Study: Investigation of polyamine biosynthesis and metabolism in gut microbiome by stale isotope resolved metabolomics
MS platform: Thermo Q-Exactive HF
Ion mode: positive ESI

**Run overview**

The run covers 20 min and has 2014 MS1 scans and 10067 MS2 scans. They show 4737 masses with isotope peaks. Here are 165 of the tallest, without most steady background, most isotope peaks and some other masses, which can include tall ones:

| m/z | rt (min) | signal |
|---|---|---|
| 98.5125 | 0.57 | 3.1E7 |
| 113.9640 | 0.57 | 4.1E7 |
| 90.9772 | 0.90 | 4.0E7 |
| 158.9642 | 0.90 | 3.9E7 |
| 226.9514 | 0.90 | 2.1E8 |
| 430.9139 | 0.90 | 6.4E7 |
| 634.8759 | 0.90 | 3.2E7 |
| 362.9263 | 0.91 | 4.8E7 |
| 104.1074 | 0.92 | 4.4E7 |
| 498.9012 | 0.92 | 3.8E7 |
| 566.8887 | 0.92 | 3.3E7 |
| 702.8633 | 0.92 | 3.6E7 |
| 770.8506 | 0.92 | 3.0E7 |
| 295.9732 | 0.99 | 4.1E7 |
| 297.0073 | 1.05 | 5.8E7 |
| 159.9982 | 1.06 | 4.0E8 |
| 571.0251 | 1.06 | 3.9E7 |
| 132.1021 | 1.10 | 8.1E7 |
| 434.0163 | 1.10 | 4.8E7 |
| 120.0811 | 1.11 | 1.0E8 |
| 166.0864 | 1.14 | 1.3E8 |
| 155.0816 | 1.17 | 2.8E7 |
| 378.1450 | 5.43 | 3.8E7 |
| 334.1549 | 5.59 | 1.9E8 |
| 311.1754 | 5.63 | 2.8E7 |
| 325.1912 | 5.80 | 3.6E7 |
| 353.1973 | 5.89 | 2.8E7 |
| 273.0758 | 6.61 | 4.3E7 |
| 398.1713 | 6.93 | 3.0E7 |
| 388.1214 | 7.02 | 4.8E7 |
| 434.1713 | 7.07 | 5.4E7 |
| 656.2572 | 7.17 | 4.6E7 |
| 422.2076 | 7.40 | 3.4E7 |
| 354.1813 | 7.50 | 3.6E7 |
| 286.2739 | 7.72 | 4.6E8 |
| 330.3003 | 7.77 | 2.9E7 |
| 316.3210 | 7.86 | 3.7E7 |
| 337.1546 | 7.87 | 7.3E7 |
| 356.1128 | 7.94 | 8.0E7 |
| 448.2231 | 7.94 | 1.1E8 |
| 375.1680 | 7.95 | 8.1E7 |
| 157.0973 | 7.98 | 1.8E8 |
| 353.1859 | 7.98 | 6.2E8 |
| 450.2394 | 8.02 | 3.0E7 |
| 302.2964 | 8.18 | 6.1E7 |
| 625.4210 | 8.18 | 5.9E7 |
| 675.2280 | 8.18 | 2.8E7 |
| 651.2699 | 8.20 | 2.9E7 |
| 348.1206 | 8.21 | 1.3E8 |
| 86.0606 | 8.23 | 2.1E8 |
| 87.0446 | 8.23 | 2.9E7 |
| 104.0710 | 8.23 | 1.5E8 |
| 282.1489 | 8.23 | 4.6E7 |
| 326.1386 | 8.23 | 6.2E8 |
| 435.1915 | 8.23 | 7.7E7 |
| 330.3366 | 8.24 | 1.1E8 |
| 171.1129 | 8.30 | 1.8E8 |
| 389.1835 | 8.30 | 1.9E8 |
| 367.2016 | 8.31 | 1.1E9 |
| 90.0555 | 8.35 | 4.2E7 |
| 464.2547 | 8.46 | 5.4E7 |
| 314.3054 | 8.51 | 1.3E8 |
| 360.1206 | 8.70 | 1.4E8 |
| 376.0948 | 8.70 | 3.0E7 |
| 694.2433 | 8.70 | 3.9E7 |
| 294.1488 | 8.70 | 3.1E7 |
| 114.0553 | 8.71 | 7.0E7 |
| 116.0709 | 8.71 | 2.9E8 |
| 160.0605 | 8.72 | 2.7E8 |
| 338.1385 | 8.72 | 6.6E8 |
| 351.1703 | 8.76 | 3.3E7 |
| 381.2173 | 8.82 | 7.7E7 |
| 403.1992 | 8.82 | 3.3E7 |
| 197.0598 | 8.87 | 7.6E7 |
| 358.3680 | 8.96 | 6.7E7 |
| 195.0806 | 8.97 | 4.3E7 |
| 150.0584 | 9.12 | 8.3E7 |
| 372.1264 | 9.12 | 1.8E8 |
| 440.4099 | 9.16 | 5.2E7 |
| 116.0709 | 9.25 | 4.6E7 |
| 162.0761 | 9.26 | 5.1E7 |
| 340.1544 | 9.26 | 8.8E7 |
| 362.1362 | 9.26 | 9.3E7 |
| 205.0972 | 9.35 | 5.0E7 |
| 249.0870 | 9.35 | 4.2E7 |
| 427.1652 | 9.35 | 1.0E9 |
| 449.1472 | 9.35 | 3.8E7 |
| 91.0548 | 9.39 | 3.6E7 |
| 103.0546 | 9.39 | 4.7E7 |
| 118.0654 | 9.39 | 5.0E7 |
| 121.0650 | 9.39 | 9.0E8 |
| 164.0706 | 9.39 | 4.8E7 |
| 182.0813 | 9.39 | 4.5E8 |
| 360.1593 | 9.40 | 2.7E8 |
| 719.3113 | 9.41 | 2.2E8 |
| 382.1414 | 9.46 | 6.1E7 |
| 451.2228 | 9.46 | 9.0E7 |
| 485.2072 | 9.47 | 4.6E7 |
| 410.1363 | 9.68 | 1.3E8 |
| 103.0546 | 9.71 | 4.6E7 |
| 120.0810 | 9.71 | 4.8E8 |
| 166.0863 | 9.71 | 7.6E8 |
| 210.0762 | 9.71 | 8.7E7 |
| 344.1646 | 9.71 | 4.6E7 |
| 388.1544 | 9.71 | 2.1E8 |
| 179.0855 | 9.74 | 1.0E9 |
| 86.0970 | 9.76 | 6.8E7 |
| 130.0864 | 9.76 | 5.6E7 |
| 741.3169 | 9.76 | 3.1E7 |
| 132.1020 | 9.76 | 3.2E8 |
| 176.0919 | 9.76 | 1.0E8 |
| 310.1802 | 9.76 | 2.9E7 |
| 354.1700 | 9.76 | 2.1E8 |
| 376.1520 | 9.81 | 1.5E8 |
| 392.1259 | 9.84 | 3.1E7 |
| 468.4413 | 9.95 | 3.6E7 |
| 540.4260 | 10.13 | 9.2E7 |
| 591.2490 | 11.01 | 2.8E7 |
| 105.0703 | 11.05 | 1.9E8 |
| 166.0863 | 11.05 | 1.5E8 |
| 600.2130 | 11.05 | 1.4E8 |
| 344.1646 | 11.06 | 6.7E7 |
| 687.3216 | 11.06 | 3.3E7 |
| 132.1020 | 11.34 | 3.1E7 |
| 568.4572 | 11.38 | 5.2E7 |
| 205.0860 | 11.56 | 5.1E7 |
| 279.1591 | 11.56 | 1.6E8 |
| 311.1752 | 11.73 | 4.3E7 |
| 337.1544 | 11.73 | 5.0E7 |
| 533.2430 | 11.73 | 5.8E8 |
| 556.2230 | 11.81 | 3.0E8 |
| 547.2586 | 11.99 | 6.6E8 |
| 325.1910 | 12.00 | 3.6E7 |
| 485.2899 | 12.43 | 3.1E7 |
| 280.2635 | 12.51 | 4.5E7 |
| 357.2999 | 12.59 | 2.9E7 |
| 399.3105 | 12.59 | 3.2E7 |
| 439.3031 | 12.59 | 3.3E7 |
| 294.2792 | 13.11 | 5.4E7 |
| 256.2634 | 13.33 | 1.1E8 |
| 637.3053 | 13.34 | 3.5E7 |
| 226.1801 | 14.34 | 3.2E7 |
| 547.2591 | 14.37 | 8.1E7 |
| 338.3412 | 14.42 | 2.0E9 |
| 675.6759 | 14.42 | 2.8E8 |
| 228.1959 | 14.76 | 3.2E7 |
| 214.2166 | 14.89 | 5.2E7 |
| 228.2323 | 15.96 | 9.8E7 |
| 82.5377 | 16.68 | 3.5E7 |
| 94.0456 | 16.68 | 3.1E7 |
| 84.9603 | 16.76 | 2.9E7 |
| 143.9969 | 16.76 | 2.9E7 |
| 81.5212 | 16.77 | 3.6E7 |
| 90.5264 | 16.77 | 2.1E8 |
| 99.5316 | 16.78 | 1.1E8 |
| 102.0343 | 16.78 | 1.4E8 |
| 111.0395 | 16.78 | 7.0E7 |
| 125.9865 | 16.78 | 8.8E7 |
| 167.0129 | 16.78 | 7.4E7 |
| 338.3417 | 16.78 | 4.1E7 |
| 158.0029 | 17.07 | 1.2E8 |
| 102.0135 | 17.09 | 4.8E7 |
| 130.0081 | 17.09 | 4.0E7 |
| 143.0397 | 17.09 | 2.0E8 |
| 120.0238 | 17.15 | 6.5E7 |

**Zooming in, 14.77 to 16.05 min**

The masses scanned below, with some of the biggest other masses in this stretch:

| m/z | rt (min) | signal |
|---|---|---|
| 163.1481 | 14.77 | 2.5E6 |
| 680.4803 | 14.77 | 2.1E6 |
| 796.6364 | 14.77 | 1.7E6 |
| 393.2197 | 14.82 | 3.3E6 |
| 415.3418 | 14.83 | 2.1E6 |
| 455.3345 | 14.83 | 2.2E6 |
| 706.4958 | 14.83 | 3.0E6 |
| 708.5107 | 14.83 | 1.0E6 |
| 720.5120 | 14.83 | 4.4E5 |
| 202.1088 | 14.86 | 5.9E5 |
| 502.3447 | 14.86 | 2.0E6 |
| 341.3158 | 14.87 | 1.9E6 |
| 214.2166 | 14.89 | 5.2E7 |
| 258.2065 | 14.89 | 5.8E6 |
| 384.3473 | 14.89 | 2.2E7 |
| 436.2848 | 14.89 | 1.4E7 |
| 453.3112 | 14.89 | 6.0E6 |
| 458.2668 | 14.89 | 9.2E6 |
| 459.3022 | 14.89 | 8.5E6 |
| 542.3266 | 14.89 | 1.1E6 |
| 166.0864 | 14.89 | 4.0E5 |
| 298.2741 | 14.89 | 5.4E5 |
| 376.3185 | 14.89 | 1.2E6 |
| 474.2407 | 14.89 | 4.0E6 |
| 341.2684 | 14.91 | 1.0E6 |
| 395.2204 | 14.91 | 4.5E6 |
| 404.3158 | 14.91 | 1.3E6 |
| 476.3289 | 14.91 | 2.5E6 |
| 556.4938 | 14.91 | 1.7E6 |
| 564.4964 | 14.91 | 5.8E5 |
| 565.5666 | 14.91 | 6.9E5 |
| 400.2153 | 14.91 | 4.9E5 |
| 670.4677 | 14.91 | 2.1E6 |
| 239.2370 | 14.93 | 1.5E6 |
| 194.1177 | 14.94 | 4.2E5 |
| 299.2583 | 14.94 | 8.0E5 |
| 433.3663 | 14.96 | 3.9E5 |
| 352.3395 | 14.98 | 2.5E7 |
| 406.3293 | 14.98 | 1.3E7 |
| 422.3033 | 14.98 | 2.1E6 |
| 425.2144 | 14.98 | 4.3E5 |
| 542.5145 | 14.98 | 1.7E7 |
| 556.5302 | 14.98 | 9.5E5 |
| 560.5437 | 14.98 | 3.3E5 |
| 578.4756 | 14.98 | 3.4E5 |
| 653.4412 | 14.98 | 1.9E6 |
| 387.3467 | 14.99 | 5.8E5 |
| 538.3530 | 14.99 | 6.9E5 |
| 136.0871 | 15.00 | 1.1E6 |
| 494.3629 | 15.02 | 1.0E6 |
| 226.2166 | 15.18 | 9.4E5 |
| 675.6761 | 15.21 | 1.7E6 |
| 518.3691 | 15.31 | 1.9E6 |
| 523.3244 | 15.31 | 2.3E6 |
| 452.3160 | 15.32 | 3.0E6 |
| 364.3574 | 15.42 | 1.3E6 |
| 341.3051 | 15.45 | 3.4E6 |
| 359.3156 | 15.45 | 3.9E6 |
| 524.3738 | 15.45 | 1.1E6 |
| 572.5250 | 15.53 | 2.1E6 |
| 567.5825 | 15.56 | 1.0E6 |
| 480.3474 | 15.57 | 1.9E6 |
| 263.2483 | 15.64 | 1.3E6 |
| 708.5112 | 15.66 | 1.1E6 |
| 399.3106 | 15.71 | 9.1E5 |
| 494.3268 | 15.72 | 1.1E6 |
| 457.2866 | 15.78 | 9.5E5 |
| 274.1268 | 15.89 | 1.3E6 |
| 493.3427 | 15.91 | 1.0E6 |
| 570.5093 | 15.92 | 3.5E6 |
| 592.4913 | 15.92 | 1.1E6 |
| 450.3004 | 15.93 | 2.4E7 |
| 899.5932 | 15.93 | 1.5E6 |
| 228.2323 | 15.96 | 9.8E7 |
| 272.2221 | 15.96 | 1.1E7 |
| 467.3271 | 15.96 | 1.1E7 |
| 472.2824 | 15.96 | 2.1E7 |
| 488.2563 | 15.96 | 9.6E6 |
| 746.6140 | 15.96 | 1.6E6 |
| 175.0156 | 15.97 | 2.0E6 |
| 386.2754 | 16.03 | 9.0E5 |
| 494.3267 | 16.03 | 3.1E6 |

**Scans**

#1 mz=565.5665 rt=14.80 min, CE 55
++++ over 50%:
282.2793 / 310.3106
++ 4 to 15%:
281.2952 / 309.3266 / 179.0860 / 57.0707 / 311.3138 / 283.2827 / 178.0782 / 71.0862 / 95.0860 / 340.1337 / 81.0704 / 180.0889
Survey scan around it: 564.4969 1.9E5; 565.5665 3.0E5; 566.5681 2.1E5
Composition C36H73N2O2+; not identified further.

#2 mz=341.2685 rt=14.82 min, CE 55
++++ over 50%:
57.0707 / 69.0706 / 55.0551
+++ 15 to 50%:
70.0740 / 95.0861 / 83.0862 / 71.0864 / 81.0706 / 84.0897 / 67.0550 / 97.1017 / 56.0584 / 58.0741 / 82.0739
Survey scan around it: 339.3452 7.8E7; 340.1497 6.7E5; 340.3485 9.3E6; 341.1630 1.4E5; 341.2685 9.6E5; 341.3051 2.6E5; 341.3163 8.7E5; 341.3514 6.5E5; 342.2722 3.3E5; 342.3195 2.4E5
Composition C20H37O4+; not identified further. Estimated probability 0.96.
Fragment ions:
- 55.0551 C4H7+
- 57.0707 C4H9+
- 67.0550 C5H7+
- 69.0706 C5H9+
- 71.0864 C5H11+
- 81.0706 C6H9+
- 83.0862 C6H11+
- 95.0861 C7H11+
- 97.1017 C7H13+

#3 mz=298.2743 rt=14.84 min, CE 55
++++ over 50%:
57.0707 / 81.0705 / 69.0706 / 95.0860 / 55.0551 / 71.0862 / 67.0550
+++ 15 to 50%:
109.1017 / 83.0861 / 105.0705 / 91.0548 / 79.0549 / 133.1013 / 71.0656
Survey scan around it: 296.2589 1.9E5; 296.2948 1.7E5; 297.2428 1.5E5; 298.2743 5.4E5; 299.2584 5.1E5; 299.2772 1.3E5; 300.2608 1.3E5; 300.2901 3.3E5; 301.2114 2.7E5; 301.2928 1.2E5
Composition C18H36NO2+; not identified further. Estimated probability 1.00.
Fragment ions:
- 55.0551 C4H7+
- 57.0707 C4H9+
- 67.0550 C5H7+
- 69.0706 C5H9+
- 71.0862 C5H11+
- 79.0549 C6H7+
- 81.0705 C6H9+
- 83.0861 C6H11+
- 91.0548 C7H7+
- 95.0860 C7H11+
- 105.0705 C8H9+
- 109.1017 C8H13+
- 133.1013 C10H13+

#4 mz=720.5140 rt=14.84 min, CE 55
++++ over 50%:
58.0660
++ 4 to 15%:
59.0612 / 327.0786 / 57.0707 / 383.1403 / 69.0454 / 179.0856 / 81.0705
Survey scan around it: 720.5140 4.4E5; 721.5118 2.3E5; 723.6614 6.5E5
Low-mass fragments fit 59.0612 C2H7N2+, 58.0660 C3H8N+, 57.0707 C4H9+. No confident formula. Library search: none.

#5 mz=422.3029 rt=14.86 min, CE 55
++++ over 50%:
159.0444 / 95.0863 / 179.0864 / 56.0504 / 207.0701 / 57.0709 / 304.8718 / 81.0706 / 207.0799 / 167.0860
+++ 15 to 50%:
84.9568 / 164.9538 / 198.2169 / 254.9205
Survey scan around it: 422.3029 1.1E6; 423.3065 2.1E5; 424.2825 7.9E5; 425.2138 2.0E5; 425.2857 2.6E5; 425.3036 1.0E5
Composition C23H45KNO3+; not identified further. Another ion of the same compound would help confirm this.

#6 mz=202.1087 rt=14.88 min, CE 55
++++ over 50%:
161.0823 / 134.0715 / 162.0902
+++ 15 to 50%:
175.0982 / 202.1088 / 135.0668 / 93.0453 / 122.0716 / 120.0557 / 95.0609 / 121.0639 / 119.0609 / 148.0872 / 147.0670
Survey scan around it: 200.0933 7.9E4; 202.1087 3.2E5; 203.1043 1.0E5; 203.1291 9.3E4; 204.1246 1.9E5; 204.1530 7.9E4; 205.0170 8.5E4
Composition C10H12N5+; not identified further. Estimated probability 0.99.
Fragment ions:
- 93.0453 C5H5N2+
- 95.0609 C5H7N2+
- 119.0609 C7H7N2+ (loss of C3H5N3)
- 120.0557 C6H6N3+ (loss of C4H6N2)
- 121.0639 C6H7N3+•
- 122.0716 C6H8N3+ (loss of C4H4N2)
- 134.0715 C7H8N3+ (loss of C3H4N2)
- 135.0668 C6H7N4+ (loss of C4H5N)
- 147.0670 C7H7N4+ (loss of C3H5N)
- 148.0872 C8H10N3+ (loss of C2H2N2)
- 161.0823 C8H9N4+ (loss of C2H3N)
- 162.0902 C8H10N4+•
- 175.0982 C9H11N4+ (loss of HCN)
- 202.1088 precursor

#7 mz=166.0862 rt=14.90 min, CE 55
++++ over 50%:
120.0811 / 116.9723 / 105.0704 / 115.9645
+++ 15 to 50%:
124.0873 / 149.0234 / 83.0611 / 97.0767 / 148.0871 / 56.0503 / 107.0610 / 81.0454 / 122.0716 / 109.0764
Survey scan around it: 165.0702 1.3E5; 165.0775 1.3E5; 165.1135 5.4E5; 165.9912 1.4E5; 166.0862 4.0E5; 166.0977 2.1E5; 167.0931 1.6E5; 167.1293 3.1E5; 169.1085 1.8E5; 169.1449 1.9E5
Ion C9H12NO2+, likely [M+H]+ of C9H11NO2; structure open.

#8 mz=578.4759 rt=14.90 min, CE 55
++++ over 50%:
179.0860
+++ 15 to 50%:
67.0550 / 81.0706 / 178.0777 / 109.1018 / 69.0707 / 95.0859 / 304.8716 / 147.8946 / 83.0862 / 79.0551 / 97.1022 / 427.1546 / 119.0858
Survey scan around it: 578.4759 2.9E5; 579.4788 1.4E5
Best ion formula, uncertain: C33H65NNaO5+. Another ion of the same compound would help confirm this.

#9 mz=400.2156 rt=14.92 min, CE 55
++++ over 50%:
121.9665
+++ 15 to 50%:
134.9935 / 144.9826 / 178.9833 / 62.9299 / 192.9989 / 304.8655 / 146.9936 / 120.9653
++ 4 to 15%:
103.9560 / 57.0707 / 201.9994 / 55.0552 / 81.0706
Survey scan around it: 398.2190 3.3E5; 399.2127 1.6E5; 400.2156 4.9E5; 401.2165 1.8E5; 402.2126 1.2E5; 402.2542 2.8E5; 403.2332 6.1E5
Low-mass fragments fit 81.0706 C6H9+, 57.0707 C4H9+. No confident formula. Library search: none.

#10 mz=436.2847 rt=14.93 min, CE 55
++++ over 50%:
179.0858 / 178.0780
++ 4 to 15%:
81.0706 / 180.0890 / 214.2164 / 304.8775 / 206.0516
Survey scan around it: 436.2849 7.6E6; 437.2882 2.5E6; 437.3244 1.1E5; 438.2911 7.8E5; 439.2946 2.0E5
Composition C28H38NO3+; not identified further. Estimated probability 0.99.
Fragment ions:
- 81.0706 C6H9+
- 178.0780 C14H10+•
- 179.0858 C14H11+

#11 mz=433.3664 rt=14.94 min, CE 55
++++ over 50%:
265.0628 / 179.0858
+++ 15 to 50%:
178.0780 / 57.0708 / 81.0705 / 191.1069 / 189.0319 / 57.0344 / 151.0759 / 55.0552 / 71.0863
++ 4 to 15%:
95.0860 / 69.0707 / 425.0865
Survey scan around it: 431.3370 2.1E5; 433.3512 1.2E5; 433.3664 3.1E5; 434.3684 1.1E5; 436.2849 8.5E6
Low-mass fragments fit 95.0860 C7H11+, 81.0705 C6H9+, 71.0863 C5H11+, 69.0707 C5H9+. No confident formula. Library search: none.

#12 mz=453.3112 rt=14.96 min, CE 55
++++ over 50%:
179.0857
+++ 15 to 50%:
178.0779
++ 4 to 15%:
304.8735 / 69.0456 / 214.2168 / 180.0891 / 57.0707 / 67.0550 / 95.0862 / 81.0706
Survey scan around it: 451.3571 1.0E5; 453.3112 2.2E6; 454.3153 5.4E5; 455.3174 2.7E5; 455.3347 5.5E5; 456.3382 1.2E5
Appears at about the same time as scan 10, and the two masses fit one molecule, C28H37NO3, as [M+H]+ there and [M+NH4]+ here. So this ion is probably C28H41N2O3+.
Fragment ions:
- 57.0707 C4H9+
- 67.0550 C5H7+
- 69.0456 C3H5N2+
- 81.0706 C6H9+
- 95.0862 C7H11+
- 178.0779 C14H10+•
- 179.0857 C14H11+
- 214.2168 C13H28NO+

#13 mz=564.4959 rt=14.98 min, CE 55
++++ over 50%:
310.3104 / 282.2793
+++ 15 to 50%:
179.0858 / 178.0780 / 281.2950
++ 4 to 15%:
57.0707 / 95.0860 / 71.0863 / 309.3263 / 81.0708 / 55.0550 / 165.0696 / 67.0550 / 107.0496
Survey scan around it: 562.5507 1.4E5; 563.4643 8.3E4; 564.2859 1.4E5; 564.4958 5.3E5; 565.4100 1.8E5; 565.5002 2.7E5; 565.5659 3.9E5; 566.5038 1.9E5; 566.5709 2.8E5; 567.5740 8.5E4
Composition C33H67NNaO4+; not identified further. Another ion of the same compound would help confirm this.

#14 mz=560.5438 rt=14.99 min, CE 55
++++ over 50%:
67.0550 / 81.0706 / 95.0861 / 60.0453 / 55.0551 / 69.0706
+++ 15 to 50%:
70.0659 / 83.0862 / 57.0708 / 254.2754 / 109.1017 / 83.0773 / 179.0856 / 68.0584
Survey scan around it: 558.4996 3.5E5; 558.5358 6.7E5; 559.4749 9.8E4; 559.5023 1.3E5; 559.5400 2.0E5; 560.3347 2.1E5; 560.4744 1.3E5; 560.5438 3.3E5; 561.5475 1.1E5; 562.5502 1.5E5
Low-mass fragments fit 109.1017 C8H13+, 95.0861 C7H11+, 83.0862 C6H11+, 81.0706 C6H9+, 70.0659 C4H8N+, 69.0706 C5H9+, 67.0550 C5H7+. No confident formula. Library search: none. The spectrum may be mixed.

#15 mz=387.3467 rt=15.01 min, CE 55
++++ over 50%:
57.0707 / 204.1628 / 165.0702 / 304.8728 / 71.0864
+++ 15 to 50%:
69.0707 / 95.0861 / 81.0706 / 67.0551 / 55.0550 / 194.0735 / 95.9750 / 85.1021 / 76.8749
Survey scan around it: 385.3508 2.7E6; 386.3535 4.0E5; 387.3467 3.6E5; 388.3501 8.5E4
Ion C23H47O4+, likely [M+H]+ of C23H46O4; structure open. Estimated probability 0.93.
Fragment ions:
- 55.0550 C4H7+
- 57.0707 C4H9+
- 67.0551 C5H7+
- 69.0707 C5H9+
- 71.0864 C5H11+
- 81.0706 C6H9+
- 85.1021 C6H13+
- 95.0861 C7H11+

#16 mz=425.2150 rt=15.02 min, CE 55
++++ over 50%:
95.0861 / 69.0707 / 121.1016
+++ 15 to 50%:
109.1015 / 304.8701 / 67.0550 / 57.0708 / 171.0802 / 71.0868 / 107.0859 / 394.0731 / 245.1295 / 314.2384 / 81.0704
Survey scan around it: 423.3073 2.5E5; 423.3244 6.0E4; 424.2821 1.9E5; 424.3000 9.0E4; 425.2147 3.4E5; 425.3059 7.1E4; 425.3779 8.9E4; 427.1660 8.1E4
Low-mass fragments fit 121.1016 C9H13+, 109.1015 C8H13+, 107.0859 C8H11+, 95.0861 C7H11+, 81.0704 C6H9+, 69.0707 C5H9+, 67.0550 C5H7+. No confident formula. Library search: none.

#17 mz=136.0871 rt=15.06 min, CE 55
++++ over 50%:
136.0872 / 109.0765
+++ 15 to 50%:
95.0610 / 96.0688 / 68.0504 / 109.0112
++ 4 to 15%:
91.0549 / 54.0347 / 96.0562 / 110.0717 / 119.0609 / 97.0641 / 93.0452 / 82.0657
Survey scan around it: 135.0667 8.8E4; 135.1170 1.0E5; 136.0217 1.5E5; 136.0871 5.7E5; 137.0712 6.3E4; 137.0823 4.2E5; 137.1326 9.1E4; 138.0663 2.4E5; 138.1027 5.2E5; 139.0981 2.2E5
Composition C7H10N3+; not identified further. Estimated probability 1.00.
Fragment ions:
- 54.0347 C3H4N+ (loss of C4H6N2)
- 68.0504 C4H6N+ (loss of C3H4N2)
- 82.0657 C5H8N+ (loss of C2H2N2)
- 93.0452 C5H5N2+ (loss of C2H5N)
- 95.0610 C5H7N2+ (loss of C2H3N)
- 96.0562 C4H6N3+ (loss of C3H4)
- 109.0765 C6H9N2+ (loss of HCN)
- 110.0717 C5H8N3+ (loss of C2H2)
- 119.0609 C7H7N2+ (loss of NH3)
- 136.0872 precursor

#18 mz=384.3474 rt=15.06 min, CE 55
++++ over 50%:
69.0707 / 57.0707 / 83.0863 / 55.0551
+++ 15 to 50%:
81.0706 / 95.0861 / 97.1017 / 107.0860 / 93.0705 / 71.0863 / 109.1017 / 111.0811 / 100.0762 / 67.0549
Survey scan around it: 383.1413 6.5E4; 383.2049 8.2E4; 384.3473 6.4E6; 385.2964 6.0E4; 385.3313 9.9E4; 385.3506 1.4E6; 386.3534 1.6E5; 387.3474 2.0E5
Ion C23H46NO3+, likely [M+H]+ of C23H45NO3; structure open. Estimated probability 0.72.
Fragment ions:
- 55.0551 C4H7+
- 57.0707 C4H9+
- 67.0549 C5H7+
- 69.0707 C5H9+
- 71.0863 C5H11+
- 81.0706 C6H9+
- 83.0863 C6H11+
- 93.0705 C7H9+
- 95.0861 C7H11+
- 97.1017 C7H13+
- 100.0762 C5H10NO+
- 107.0860 C8H11+
- 109.1017 C8H13+
- 111.0811 C7H11O+

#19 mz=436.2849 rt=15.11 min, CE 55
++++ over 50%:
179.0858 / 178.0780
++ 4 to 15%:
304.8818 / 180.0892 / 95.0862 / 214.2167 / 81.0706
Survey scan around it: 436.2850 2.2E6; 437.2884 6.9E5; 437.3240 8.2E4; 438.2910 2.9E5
Composition C28H38NO3+; not identified further. Estimated probability 0.99.
Fragment ions:
- 81.0706 C6H9+
- 95.0862 C7H11+
- 178.0780 C14H10+•
- 179.0858 C14H11+
- 214.2167 C13H28NO+

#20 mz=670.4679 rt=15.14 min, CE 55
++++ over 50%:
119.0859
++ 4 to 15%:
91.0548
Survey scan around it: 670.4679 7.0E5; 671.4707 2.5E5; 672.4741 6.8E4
Formula candidates: C40H64NO7+, score 0.76. Assuming C40H64NO7+: peaks explained: 119.0859 C9H11+, 91.0548 C7H7+. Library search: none.

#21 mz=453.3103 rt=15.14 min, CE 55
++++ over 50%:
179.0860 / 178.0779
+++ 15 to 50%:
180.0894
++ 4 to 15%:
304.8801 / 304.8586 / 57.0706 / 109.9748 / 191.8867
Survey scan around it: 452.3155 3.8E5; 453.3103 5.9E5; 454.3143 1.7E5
This mass peaks at the same time as that of scan 10, and together they fit one molecule, C28H37NO3, as [M+H]+ there and [M+NH4]+ here. That would make the ion C28H41N2O3+.
Fragment ions:
- 57.0706 C4H9+
- 178.0779 C14H10+•
- 179.0860 C14H11+

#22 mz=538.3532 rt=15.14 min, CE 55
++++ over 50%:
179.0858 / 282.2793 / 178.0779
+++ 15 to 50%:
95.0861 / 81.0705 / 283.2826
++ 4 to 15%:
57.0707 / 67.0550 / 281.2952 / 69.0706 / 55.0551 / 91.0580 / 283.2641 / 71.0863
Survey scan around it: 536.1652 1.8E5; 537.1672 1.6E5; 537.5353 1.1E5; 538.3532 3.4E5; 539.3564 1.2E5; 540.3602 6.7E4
Low-mass fragments fit 95.0861 C7H11+, 81.0705 C6H9+, 71.0863 C5H11+, 69.0706 C5H9+, 67.0550 C5H7+, 57.0707 C4H9+. No confident formula. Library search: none.

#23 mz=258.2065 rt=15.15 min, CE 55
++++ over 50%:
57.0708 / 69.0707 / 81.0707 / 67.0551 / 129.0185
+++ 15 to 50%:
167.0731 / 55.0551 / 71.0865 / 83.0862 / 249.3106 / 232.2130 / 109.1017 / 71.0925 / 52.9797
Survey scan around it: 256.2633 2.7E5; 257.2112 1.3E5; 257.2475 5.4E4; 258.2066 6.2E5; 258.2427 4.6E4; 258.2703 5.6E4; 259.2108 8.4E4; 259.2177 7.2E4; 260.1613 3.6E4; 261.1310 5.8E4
Composition C14H28NO3+; not identified further. Estimated probability 0.97.
Fragment ions:
- 55.0551 C4H7+
- 57.0708 C4H9+
- 67.0551 C5H7+
- 69.0707 C5H9+
- 71.0865 C5H11+
- 81.0707 C6H9+
- 83.0862 C6H11+
- 109.1017 C8H13+

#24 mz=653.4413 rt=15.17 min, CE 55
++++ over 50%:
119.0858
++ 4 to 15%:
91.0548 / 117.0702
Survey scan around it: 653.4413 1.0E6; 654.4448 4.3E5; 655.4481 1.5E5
Ion C40H61O7+; neutral C40H60O7, RDBE 11; structure open.
Fragment ions:
- 91.0548 C7H7+
- 117.0702 C9H9+
- 119.0858 C9H11+

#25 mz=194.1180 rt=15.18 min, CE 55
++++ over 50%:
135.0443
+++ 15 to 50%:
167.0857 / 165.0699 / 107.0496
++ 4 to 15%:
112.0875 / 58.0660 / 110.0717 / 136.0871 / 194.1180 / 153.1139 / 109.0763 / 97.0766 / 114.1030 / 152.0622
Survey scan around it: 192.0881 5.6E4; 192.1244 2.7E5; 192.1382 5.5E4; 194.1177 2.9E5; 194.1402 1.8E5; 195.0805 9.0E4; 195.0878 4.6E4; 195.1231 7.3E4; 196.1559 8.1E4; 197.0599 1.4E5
Composition C11H16NO2+; not identified further. Estimated probability 0.98.
Fragment ions:
- 58.0660 C3H8N+
- 107.0496 C7H7O+ (loss of C4H9NO)
- 135.0443 C8H7O2+ (loss of C3H9N)
- 194.1180 precursor

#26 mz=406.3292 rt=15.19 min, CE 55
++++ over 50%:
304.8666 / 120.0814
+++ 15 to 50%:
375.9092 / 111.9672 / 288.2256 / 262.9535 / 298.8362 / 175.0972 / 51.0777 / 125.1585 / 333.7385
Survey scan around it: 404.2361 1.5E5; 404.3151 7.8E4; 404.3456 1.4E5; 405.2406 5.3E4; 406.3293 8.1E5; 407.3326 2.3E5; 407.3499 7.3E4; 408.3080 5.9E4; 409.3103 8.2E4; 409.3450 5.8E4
Composition C23H45NNaO3+; not identified further. Another ion of the same compound would help confirm this. Much of the strong signal is not assigned to this ion.

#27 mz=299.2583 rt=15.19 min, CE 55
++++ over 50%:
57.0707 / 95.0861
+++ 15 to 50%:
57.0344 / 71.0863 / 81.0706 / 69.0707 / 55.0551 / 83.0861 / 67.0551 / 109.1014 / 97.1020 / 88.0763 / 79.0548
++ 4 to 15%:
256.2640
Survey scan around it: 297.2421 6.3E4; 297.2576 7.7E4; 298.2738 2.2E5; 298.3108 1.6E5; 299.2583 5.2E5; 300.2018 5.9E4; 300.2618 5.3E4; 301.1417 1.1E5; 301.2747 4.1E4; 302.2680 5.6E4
A weak lead: MG 15:0, C18H36O4, [M+H-H2O]+. Estimated probability 0.50.
Fragment ions:
- 55.0551 C4H7+
- 57.0344 C3H5O+
- 57.0707 C4H9+
- 67.0551 C5H7+
- 69.0707 C5H9+
- 71.0863 C5H11+
- 79.0548 C6H7+
- 81.0706 C6H9+
- 83.0861 C6H11+
- 95.0861 C7H11+
- 97.1020 C7H13+
- 109.1014 C8H13+

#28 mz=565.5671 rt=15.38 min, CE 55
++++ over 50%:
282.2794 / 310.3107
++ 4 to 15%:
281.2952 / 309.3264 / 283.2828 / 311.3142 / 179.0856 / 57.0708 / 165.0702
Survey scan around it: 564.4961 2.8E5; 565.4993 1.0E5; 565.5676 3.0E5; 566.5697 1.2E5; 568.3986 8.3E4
Composition C36H73N2O2+; not identified further.

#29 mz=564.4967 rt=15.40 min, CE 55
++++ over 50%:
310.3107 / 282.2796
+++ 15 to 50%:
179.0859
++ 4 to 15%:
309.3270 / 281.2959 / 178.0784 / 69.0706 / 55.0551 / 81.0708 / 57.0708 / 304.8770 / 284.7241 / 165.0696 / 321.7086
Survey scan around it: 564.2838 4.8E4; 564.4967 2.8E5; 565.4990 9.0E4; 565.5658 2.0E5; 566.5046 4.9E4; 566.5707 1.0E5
Low-mass fragments fit 81.0708 C6H9+, 69.0706 C5H9+. No confident formula. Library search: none.

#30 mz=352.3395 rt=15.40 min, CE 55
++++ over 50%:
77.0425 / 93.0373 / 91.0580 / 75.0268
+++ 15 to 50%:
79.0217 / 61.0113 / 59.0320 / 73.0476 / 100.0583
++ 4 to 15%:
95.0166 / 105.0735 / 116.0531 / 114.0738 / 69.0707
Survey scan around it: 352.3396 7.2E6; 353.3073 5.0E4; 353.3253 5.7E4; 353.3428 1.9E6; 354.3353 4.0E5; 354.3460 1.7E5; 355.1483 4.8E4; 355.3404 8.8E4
Low-mass fragments fit 69.0707 C5H9+. No confident formula. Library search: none.

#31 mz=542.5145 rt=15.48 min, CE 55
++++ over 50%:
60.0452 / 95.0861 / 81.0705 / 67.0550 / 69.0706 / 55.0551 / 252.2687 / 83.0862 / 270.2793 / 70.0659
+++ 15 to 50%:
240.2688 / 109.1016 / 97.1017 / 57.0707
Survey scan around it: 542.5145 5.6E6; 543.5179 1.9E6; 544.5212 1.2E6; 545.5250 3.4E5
Ion C33H68NO4+, likely [M+H]+ of C33H67NO4; structure open. Estimated probability 0.97. Class: Sphingolipids.
Fragment ions:
- 55.0551 C4H7+
- 57.0707 C4H9+
- 60.0452 C2H6NO+
- 67.0550 C5H7+
- 69.0706 C5H9+
- 70.0659 C4H8N+
- 81.0705 C6H9+
- 83.0862 C6H11+
- 95.0861 C7H11+
- 97.1017 C7H13+
- 109.1016 C8H13+
- 240.2688 C16H34N+

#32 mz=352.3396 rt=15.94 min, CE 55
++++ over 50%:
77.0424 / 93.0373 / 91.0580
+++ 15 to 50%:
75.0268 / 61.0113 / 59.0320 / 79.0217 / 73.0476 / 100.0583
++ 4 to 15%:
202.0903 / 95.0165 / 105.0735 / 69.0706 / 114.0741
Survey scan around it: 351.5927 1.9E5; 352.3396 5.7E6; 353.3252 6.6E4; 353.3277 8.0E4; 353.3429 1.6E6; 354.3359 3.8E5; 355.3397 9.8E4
Low-mass fragments fit 69.0706 C5H9+. No confident formula. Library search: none.

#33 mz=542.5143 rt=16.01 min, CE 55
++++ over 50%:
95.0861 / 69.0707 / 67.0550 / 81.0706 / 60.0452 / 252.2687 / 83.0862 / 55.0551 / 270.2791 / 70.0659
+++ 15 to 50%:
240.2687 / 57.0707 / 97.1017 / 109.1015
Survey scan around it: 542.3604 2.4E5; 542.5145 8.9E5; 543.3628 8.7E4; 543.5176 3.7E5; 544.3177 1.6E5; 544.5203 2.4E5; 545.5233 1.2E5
Ion C33H68NO4+, likely [M+H]+ of C33H67NO4; structure open. Estimated probability 0.97. Class: Sphingolipids.
Fragment ions:
- 55.0551 C4H7+
- 57.0707 C4H9+
- 60.0452 C2H6NO+
- 67.0550 C5H7+
- 69.0707 C5H9+
- 70.0659 C4H8N+
- 81.0706 C6H9+
- 83.0862 C6H11+
- 95.0861 C7H11+
- 97.1017 C7H13+
- 109.1015 C8H13+

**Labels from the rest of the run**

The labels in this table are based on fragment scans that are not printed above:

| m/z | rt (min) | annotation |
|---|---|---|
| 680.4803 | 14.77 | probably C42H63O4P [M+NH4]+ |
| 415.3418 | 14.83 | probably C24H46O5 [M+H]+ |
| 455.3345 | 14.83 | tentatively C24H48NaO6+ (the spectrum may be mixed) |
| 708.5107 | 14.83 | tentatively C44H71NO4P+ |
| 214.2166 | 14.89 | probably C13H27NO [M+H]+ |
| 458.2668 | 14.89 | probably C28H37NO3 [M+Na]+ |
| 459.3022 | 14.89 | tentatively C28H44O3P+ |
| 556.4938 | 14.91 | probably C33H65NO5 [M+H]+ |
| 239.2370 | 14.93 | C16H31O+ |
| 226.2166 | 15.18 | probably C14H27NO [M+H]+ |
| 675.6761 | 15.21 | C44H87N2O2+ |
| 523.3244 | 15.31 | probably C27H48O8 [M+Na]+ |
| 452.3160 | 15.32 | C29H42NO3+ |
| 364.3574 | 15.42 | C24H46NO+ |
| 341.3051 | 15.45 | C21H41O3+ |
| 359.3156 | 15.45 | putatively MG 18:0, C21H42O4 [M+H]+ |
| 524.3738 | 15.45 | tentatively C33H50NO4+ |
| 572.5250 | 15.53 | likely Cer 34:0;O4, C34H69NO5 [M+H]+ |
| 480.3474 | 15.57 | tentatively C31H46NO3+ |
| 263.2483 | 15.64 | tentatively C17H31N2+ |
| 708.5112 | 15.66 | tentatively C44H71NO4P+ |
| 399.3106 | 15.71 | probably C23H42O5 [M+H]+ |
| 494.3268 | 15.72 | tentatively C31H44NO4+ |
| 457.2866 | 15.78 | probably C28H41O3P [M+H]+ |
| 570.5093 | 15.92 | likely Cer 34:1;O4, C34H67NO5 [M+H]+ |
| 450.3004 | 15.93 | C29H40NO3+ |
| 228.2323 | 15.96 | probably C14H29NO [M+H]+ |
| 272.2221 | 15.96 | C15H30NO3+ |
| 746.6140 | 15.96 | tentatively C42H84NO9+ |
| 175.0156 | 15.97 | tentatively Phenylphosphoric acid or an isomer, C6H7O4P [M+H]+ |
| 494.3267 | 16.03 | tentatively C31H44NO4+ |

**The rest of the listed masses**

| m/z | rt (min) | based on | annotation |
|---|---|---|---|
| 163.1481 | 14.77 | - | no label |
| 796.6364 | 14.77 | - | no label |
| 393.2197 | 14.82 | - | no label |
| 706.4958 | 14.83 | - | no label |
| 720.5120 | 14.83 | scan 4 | no label |
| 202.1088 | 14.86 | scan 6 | C10H12N5+ |
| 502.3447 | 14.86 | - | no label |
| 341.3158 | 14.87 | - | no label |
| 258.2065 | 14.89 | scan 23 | C14H28NO3+ |
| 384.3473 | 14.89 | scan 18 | probably C23H45NO3 [M+H]+ |
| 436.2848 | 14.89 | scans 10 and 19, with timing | probably [M+H]+ of the molecule that gives 458.2668 (C28H37NO3) |
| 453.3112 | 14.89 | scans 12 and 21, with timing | probably [M+NH4]+ of the molecule that gives 458.2668 (C28H37NO3) |
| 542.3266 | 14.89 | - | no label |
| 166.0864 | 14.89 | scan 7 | probably C9H11NO2 [M+H]+ |
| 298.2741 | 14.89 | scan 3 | C18H36NO2+ |
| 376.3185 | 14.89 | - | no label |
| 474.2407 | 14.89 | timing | probably [M+K]+ of the molecule that gives 458.2668 (C28H37NO3) |
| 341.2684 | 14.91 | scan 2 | C20H37O4+ |
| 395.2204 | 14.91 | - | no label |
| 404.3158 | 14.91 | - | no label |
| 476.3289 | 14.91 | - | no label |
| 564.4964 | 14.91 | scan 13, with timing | probably [M+Na]+ of the molecule that gives 542.5145 (C33H67NO4) |
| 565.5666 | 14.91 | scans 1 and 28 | probably C36H73N2O2+ |
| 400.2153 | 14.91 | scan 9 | no label |
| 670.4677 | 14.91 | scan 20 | no label |
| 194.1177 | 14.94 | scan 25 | C11H16NO2+ |
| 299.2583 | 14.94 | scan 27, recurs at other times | tentatively MG 15:0, C18H36O4 [M+H-H2O]+ (perhaps background, or a peak's tail) |
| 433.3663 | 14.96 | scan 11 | no label |
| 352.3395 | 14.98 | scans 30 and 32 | no label |
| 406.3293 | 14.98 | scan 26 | probably C23H45NNaO3+ (the spectrum may be mixed) |
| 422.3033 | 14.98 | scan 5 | probably C23H45KNO3+ |
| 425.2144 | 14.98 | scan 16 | no label |
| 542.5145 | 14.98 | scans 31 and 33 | probably C33H67NO4 [M+H]+ |
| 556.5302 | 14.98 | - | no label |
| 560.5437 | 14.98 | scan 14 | no label |
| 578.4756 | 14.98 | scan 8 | tentatively C33H65NNaO5+ |
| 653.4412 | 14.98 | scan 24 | C40H61O7+ |
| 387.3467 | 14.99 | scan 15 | probably C23H46O4 [M+H]+ |
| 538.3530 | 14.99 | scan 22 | no label |
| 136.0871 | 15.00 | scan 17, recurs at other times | C7H10N3+ (perhaps background, or a peak's tail) |
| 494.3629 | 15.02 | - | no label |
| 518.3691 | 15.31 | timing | probably [M+NH4]+ of the molecule that gives 523.3244 (C27H48O8) |
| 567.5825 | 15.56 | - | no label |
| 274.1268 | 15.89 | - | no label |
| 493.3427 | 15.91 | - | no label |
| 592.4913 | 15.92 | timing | probably [M+Na]+ of the molecule that gives 570.5093 (likely Cer 34:1;O4) |
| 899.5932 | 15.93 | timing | probably [2M+H]+ of the molecule that gives 450.3004 (C29H39NO3) |
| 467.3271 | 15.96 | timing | probably [M+NH4]+ of the molecule that gives 450.3004 (C29H39NO3) |
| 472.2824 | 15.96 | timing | probably [M+Na]+ of the molecule that gives 450.3004 (C29H39NO3) |
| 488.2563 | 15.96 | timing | probably [M+K]+ of the molecule that gives 450.3004 (C29H39NO3) |
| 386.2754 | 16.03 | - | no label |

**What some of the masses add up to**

- At 14.89 min, 4 masses probably come from one molecule, C28H37NO3: 458.2668 [M+Na]+, 436.2848 [M+H]+, 453.3112 [M+NH4]+ and 474.2407 [M+K]+.
- At 14.98 min, 2 masses probably come from one molecule, C33H67NO4: 542.5145 [M+H]+ and 564.4964 [M+Na]+.
- At 15.31 min, 2 masses probably come from one molecule, C27H48O8: 523.3244 [M+Na]+ and 518.3691 [M+NH4]+.
- At 15.92 min, 2 masses probably come from one molecule, likely Cer 34:1;O4 (C34H67NO5): 570.5093 [M+H]+ and 592.4913 [M+Na]+.
- At 15.93 min, 5 masses probably come from one molecule, C29H39NO3: 450.3004 [M+H]+, 472.2824 [M+Na]+, 467.3271 [M+NH4]+, 488.2563 [M+K]+ and 899.5932 [2M+H]+.